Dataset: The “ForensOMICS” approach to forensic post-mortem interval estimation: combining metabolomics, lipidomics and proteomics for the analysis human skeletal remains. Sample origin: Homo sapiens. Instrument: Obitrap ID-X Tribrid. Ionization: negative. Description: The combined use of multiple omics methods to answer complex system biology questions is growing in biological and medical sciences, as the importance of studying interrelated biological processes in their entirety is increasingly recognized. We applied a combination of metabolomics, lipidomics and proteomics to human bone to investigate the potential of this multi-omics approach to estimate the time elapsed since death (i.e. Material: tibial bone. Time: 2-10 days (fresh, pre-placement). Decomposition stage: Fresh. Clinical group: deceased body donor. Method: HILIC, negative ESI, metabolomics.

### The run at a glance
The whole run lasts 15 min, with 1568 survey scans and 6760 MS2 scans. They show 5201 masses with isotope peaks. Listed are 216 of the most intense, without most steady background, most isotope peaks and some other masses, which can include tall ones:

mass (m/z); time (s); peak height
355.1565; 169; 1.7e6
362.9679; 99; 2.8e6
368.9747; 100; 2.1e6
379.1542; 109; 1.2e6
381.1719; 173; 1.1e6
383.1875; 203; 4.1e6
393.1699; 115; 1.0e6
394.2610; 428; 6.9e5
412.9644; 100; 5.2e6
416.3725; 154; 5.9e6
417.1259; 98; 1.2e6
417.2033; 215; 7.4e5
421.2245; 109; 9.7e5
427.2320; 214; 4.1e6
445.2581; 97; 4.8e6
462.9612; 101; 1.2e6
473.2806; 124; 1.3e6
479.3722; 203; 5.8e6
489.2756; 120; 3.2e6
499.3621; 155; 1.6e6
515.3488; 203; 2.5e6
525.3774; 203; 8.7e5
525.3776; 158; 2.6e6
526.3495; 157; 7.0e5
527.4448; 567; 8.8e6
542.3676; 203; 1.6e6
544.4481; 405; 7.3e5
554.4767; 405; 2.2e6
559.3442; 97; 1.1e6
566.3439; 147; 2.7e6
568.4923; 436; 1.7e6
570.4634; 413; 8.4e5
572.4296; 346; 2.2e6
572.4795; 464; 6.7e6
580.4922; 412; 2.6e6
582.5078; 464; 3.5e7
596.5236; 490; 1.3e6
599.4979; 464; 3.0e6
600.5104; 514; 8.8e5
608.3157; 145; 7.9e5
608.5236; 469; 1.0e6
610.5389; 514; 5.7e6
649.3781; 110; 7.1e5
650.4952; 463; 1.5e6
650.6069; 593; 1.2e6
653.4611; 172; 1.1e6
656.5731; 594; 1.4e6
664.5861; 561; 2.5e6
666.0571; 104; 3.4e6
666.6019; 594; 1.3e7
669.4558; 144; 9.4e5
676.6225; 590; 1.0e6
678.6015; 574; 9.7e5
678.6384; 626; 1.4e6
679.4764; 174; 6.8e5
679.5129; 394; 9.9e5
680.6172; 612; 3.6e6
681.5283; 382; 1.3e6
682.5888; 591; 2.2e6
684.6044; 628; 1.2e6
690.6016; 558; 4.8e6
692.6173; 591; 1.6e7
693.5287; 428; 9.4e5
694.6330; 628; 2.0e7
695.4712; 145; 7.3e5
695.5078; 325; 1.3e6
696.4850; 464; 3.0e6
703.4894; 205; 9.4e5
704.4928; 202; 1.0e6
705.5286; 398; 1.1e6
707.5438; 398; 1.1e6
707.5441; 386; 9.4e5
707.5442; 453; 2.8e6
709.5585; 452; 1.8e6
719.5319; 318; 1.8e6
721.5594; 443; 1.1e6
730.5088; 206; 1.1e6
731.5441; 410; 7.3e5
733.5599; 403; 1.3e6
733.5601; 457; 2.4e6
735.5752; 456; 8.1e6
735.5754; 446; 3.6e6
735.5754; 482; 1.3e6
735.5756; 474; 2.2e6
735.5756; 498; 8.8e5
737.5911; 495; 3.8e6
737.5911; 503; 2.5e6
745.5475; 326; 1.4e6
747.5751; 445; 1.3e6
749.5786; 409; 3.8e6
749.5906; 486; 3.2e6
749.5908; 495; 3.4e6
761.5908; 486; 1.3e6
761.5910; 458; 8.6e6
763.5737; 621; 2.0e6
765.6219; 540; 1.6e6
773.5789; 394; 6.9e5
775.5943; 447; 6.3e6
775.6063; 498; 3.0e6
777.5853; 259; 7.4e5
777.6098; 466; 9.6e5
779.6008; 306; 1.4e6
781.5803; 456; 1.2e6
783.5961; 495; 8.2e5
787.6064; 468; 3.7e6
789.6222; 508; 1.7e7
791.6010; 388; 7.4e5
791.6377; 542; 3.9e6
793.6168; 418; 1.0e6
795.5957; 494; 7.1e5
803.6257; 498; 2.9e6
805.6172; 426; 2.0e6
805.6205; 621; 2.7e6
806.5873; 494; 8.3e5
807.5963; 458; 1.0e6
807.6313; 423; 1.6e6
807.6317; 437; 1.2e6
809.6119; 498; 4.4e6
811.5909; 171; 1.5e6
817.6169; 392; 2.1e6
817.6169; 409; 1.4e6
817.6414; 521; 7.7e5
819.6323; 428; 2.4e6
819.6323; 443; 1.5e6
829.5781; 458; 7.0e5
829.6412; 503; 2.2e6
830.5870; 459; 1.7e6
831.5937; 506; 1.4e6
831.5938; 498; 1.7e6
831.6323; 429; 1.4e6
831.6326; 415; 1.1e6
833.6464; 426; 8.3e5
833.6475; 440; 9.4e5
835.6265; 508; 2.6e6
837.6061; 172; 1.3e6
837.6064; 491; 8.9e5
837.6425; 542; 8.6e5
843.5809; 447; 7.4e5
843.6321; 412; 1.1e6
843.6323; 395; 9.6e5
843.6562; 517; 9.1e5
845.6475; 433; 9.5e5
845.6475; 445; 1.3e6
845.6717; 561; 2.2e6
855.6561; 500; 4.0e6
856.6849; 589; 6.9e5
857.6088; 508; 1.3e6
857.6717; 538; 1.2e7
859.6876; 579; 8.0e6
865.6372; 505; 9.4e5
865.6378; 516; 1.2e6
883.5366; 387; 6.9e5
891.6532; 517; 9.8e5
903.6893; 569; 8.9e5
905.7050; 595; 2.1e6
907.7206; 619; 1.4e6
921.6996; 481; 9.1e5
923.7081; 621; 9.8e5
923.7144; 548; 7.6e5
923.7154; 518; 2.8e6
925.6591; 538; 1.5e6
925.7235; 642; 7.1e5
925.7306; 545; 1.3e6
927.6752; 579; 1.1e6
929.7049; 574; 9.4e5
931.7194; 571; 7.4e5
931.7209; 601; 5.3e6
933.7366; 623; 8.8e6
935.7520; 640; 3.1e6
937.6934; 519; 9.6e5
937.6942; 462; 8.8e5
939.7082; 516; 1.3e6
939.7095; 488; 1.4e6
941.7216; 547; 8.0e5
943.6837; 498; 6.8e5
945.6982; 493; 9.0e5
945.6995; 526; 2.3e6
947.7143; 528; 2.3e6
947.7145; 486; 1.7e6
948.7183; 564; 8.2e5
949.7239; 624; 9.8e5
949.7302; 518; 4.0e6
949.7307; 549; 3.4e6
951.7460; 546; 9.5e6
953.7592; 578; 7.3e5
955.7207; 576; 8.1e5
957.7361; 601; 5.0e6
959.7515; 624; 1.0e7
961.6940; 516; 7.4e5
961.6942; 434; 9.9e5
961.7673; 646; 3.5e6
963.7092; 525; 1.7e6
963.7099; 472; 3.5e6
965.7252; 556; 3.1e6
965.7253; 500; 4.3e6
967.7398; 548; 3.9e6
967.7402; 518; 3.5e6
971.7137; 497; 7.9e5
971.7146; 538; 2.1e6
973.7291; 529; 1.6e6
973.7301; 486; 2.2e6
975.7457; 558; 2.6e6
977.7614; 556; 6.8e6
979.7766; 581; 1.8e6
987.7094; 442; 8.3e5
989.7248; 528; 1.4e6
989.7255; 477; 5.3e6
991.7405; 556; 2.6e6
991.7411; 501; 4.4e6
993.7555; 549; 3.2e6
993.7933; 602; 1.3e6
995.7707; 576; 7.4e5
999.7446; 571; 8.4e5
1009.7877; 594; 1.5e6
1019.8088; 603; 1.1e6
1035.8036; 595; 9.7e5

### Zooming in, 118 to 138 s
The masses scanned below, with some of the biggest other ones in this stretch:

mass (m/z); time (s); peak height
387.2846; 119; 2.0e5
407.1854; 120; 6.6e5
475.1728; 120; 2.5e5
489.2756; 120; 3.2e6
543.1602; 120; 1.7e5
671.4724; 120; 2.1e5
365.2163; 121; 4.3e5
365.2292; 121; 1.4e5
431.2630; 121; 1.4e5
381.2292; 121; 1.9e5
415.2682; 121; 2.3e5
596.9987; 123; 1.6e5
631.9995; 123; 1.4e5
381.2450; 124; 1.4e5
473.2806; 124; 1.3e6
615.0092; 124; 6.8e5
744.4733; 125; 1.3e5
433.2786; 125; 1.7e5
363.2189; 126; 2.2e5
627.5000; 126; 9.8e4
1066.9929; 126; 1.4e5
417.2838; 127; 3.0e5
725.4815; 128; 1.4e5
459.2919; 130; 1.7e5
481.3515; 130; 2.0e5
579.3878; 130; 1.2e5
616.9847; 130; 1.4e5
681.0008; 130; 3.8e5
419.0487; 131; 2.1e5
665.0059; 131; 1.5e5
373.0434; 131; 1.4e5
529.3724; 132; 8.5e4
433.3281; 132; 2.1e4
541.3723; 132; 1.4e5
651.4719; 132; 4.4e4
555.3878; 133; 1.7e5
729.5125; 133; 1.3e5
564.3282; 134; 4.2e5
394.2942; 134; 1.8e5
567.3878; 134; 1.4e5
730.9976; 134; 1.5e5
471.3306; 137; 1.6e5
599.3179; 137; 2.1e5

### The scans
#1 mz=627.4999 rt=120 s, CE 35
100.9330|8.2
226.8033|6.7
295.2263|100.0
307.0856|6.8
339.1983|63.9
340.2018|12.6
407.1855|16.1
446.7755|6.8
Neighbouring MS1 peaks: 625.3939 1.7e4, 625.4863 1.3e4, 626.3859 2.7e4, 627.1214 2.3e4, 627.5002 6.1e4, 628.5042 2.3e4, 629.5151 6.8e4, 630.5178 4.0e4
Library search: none. Formula candidates: C40H67O5-, score 0.42.

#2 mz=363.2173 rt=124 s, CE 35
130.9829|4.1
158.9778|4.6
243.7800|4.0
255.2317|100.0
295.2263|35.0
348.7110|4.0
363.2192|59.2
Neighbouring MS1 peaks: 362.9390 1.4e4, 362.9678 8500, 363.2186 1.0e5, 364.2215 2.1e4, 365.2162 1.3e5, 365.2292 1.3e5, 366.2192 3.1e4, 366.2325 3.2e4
Best ion formula, uncertain: C18H35O5S-. This scan alone may not settle the call. Confidence 0.69.
Assigned peaks: m/z 363.2192 precursor; m/z 295.2263 C18H31O3-; m/z 255.2317 C16H31O2- (C2H4O3S lost)
Structure candidates for C18H36O5S [M-H]-, most likely first: 22% 2-hexadecanoyloxyethanesulfonic acid, CCCCCCCCCCCCCCCC(=O)OCCS(=O)(=O)O; 5% C=C(OCC(CCCCCCCCCC)OS(=O)(=O)O)C(C)(C)C; 4% 1-hydroxyethylsulfonyl hexadecanoate, CCCCCCCCCCCCCCCC(=O)OS(=O)(=O)C(C)O; 69% something else

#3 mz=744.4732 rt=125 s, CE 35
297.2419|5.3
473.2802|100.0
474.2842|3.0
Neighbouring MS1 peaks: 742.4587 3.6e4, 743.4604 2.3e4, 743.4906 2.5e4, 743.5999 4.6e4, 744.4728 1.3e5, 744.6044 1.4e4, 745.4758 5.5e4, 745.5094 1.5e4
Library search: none. Formula candidates: C39H72NO8P2-, score 0.69. Top candidate: [M-H]- of C39H73NO8P2. If C39H72NO8P2-: assigned ions: 473.2802 C21H47O7P2-, 297.2419 C18H33O3-.

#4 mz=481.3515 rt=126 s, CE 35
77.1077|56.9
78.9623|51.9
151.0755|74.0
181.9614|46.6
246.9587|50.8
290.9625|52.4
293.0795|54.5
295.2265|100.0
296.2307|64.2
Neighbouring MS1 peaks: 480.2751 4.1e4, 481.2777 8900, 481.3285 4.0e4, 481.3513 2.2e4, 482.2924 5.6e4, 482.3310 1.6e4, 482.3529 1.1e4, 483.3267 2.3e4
Composition C28H49O6-; not identified further. This scan alone may not settle the call. Much of the strong signal is not assigned to this ion. The spectrum may be mixed.

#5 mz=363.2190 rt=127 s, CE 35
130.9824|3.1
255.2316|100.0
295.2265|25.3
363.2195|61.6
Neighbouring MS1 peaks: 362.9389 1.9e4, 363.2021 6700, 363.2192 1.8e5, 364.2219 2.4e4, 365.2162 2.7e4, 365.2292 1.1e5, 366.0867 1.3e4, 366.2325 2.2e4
Best ion formula, uncertain: C18H35O5S-. This scan alone may not settle the call. Confidence 0.70.
Assigned peaks: m/z 363.2195 precursor; m/z 295.2265 C18H31O3-; m/z 255.2316 C16H31O2- (C2H4O3S lost)
Structure candidates for C18H36O5S [M-H]-, most likely first: 22% 2-hexadecanoyloxyethanesulfonic acid, CCCCCCCCCCCCCCCC(=O)OCCS(=O)(=O)O; 4% 1-hydroxyethylsulfonyl hexadecanoate, CCCCCCCCCCCCCCCC(=O)OS(=O)(=O)C(C)O; 74% something else

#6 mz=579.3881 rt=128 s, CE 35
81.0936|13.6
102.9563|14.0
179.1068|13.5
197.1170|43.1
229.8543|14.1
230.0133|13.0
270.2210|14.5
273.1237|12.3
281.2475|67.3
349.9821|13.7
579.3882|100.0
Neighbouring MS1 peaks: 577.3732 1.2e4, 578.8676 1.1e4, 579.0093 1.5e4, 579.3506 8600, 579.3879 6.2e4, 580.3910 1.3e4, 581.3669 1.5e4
Best ion formula, uncertain: C33H55O8-. This scan alone may not settle the call. Confidence 0.73.
Assigned peaks: m/z 579.3882 precursor; m/z 281.2475 C18H33O2-; m/z 197.1170 C11H17O3-; m/z 179.1068 C11H15O2-

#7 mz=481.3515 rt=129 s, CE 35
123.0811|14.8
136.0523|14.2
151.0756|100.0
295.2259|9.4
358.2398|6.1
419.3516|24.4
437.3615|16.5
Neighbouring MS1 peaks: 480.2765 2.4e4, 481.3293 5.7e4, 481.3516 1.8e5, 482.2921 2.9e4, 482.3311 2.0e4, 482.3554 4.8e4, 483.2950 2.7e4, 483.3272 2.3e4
C28H49O6-; most likely C28H50O6 as [M-H]-. No structure assigned. Confidence 0.73.
Assigned peaks: m/z 437.3615 C27H49O4- (CO2 lost); m/z 419.3516 C27H47O3- (CH2O3 lost); m/z 295.2259 C18H31O3- (C10H18O3 lost); m/z 151.0756 C9H11O2-; m/z 123.0811 C8H11O-

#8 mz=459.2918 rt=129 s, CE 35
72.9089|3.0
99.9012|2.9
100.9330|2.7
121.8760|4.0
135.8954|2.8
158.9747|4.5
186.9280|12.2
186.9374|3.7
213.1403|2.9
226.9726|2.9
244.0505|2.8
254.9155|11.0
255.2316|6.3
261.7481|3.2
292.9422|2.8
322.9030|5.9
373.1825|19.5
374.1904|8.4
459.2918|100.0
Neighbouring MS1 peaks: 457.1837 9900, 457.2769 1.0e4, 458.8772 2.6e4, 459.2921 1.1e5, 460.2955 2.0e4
Composition C28H43O3S-; not identified further. This scan alone may not settle the call.

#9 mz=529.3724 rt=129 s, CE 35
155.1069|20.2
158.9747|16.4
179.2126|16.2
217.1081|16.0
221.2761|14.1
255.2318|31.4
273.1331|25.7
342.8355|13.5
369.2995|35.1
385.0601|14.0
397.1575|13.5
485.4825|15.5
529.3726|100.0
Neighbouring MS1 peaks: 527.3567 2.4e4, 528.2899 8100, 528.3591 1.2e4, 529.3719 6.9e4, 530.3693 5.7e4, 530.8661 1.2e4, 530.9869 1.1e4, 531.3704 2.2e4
C29H53O8-; most likely C29H54O8 as [M-H]-. No structure assigned. This scan alone may not settle the call. Confidence 0.92.
Assigned peaks: m/z 529.3726 precursor; m/z 369.2995 C22H41O4- (C7H12O4 lost); m/z 273.1331 C13H21O6-; m/z 255.2318 C16H31O2-; m/z 217.1081 C10H17O5-; m/z 155.1069 C9H15O2-

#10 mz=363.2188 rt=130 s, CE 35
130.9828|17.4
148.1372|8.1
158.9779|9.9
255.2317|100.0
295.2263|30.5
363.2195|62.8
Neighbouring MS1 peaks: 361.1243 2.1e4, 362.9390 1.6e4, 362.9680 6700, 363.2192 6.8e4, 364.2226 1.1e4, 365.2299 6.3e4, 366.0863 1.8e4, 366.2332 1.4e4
Best ion formula, uncertain: C18H35O5S-. This scan alone may not settle the call. Confidence 0.70.
Assigned peaks: m/z 363.2195 precursor; m/z 295.2263 C18H31O3-; m/z 255.2317 C16H31O2- (C2H4O3S lost)
Structure candidates for C18H36O5S [M-H]-, most likely first: 22% 2-hexadecanoyloxyethanesulfonic acid, CCCCCCCCCCCCCCCC(=O)OCCS(=O)(=O)O; 4% 1-hydroxyethylsulfonyl hexadecanoate, CCCCCCCCCCCCCCCC(=O)OS(=O)(=O)C(C)O; 74% something else

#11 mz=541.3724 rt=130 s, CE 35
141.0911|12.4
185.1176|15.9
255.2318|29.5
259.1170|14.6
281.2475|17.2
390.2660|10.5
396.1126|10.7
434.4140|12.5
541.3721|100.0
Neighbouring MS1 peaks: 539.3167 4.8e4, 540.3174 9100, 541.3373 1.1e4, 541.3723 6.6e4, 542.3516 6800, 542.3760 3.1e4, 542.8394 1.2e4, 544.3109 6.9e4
C30H53O8-; most likely C30H54O8 as [M-H]-. No structure assigned. This scan alone may not settle the call. Confidence 0.90.
Assigned peaks: m/z 541.3721 precursor; m/z 281.2475 C18H33O2-; m/z 259.1170 C12H19O6-; m/z 255.2318 C16H31O2-; m/z 185.1176 C10H17O3-; m/z 141.0911 C8H13O2-

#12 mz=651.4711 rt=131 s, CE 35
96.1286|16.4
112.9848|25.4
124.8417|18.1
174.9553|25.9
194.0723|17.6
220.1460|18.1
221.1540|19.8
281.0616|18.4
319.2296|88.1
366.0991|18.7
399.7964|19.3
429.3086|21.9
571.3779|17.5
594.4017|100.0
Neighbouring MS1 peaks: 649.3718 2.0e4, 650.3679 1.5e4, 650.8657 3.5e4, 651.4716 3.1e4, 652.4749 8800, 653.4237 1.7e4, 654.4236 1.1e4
Tentatively the lipid SM 27:0;O2 (C32H67N2O6P, [M+HCOO]-). This scan alone may not settle the call. Confidence 0.69. The spectrum may be mixed.
Assigned peaks: m/z 221.1540 C14H21O2-; m/z 174.9553 C3N2O5P-

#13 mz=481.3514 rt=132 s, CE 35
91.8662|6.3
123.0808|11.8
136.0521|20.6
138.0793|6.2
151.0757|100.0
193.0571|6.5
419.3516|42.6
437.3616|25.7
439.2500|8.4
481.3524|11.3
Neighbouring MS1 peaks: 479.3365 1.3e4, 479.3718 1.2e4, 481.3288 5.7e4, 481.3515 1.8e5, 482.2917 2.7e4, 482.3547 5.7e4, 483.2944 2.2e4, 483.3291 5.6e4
C28H49O6-; most likely C28H50O6 as [M-H]-. No structure assigned. Confidence 0.73.
Assigned peaks: m/z 481.3524 precursor; m/z 437.3616 C27H49O4- (CO2 lost); m/z 419.3516 C27H47O3- (CH2O3 lost); m/z 151.0757 C9H11O2-; m/z 123.0808 C8H11O-

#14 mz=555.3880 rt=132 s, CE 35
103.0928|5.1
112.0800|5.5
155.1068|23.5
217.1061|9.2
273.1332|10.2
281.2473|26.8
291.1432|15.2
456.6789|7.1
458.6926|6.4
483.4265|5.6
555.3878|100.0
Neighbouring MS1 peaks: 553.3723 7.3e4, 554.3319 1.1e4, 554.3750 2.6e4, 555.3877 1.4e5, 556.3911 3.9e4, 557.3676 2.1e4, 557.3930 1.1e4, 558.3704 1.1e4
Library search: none. Formula candidates: C31H55O8-, score 0.74. Top candidate: [M-H]- of C31H56O8. If C31H55O8-: peaks explained: 291.1432 C13H23O7-, 281.2473 C18H33O2-, 273.1332 C13H21O6-, 217.1061 C10H17O5-, 155.1068 C9H15O2-.

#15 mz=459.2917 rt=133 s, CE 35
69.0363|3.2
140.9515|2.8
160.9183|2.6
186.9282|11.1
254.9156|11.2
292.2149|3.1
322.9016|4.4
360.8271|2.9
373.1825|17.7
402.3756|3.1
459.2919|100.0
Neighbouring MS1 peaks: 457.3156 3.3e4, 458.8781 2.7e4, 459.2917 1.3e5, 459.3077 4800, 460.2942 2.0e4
Composition C28H43O3S-; not identified further. This scan alone may not settle the call.

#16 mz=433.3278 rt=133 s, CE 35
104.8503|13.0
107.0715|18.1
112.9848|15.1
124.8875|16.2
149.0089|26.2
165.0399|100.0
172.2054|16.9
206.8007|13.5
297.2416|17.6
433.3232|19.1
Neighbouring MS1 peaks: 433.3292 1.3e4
Best ion formula, uncertain: C27H45O4-. This scan alone may not settle the call. Much of the strong signal is not assigned to this ion.

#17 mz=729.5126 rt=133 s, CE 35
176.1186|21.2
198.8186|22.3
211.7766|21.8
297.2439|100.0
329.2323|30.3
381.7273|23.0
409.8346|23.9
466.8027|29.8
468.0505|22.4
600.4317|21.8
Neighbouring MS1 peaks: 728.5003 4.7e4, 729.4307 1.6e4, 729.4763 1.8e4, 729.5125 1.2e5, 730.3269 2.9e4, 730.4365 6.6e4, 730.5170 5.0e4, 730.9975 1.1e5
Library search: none. Formula candidates: C40H73O11-, score 0.20; C47H69O6-, score 0.08.

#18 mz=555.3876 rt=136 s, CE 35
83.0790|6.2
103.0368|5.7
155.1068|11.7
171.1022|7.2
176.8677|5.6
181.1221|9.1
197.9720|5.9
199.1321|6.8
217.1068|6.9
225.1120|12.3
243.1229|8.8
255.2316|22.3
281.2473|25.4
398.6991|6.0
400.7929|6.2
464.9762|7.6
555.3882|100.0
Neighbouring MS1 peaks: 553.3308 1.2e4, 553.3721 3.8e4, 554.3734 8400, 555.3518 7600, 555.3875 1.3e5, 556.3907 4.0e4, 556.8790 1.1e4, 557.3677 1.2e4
Best ion formula, uncertain: C31H55O8-.
Assigned peaks: m/z 555.3882 precursor; m/z 281.2473 C18H33O2-; m/z 255.2316 C16H31O2-; m/z 243.1229 C12H19O5-; m/z 225.1120 C12H17O4-; m/z 217.1068 C10H17O5-; m/z 199.1321 C11H19O3-; m/z 181.1221 C11H17O2-; m/z 171.1022 C9H15O3-; m/z 155.1068 C9H15O2-

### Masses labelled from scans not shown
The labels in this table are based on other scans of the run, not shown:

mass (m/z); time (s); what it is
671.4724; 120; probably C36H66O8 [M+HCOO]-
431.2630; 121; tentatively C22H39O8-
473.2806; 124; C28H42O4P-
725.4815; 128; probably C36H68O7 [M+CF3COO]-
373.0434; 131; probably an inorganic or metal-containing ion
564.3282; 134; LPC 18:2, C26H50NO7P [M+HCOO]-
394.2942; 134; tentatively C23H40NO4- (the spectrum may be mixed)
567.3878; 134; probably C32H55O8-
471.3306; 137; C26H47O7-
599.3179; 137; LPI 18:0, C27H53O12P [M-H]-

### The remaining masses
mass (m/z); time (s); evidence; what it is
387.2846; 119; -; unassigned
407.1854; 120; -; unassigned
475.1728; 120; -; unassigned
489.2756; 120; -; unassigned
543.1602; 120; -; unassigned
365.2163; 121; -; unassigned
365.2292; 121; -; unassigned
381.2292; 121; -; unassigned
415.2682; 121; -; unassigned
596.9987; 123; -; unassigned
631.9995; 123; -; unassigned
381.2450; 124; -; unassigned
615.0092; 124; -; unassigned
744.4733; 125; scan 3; unassigned
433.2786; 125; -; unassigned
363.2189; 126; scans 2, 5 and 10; tentatively C18H35O5S-
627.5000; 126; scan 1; unassigned
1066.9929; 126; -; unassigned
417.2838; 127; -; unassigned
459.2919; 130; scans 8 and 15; probably C28H43O3S-
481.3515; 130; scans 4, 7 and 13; probably C28H50O6 [M-H]-
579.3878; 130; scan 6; tentatively C33H55O8-
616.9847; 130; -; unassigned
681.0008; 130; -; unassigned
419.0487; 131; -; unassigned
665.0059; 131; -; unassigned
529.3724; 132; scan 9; probably C29H54O8 [M-H]-
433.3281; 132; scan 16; tentatively C27H45O4- (the spectrum may be mixed)
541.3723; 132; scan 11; probably C30H54O8 [M-H]-
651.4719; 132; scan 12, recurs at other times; tentatively SM 27:0;O2, C32H67N2O6P [M+HCOO]- (the spectrum may be mixed) (perhaps background, or a peak's tail)
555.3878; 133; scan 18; tentatively C31H55O8-
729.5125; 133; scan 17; unassigned
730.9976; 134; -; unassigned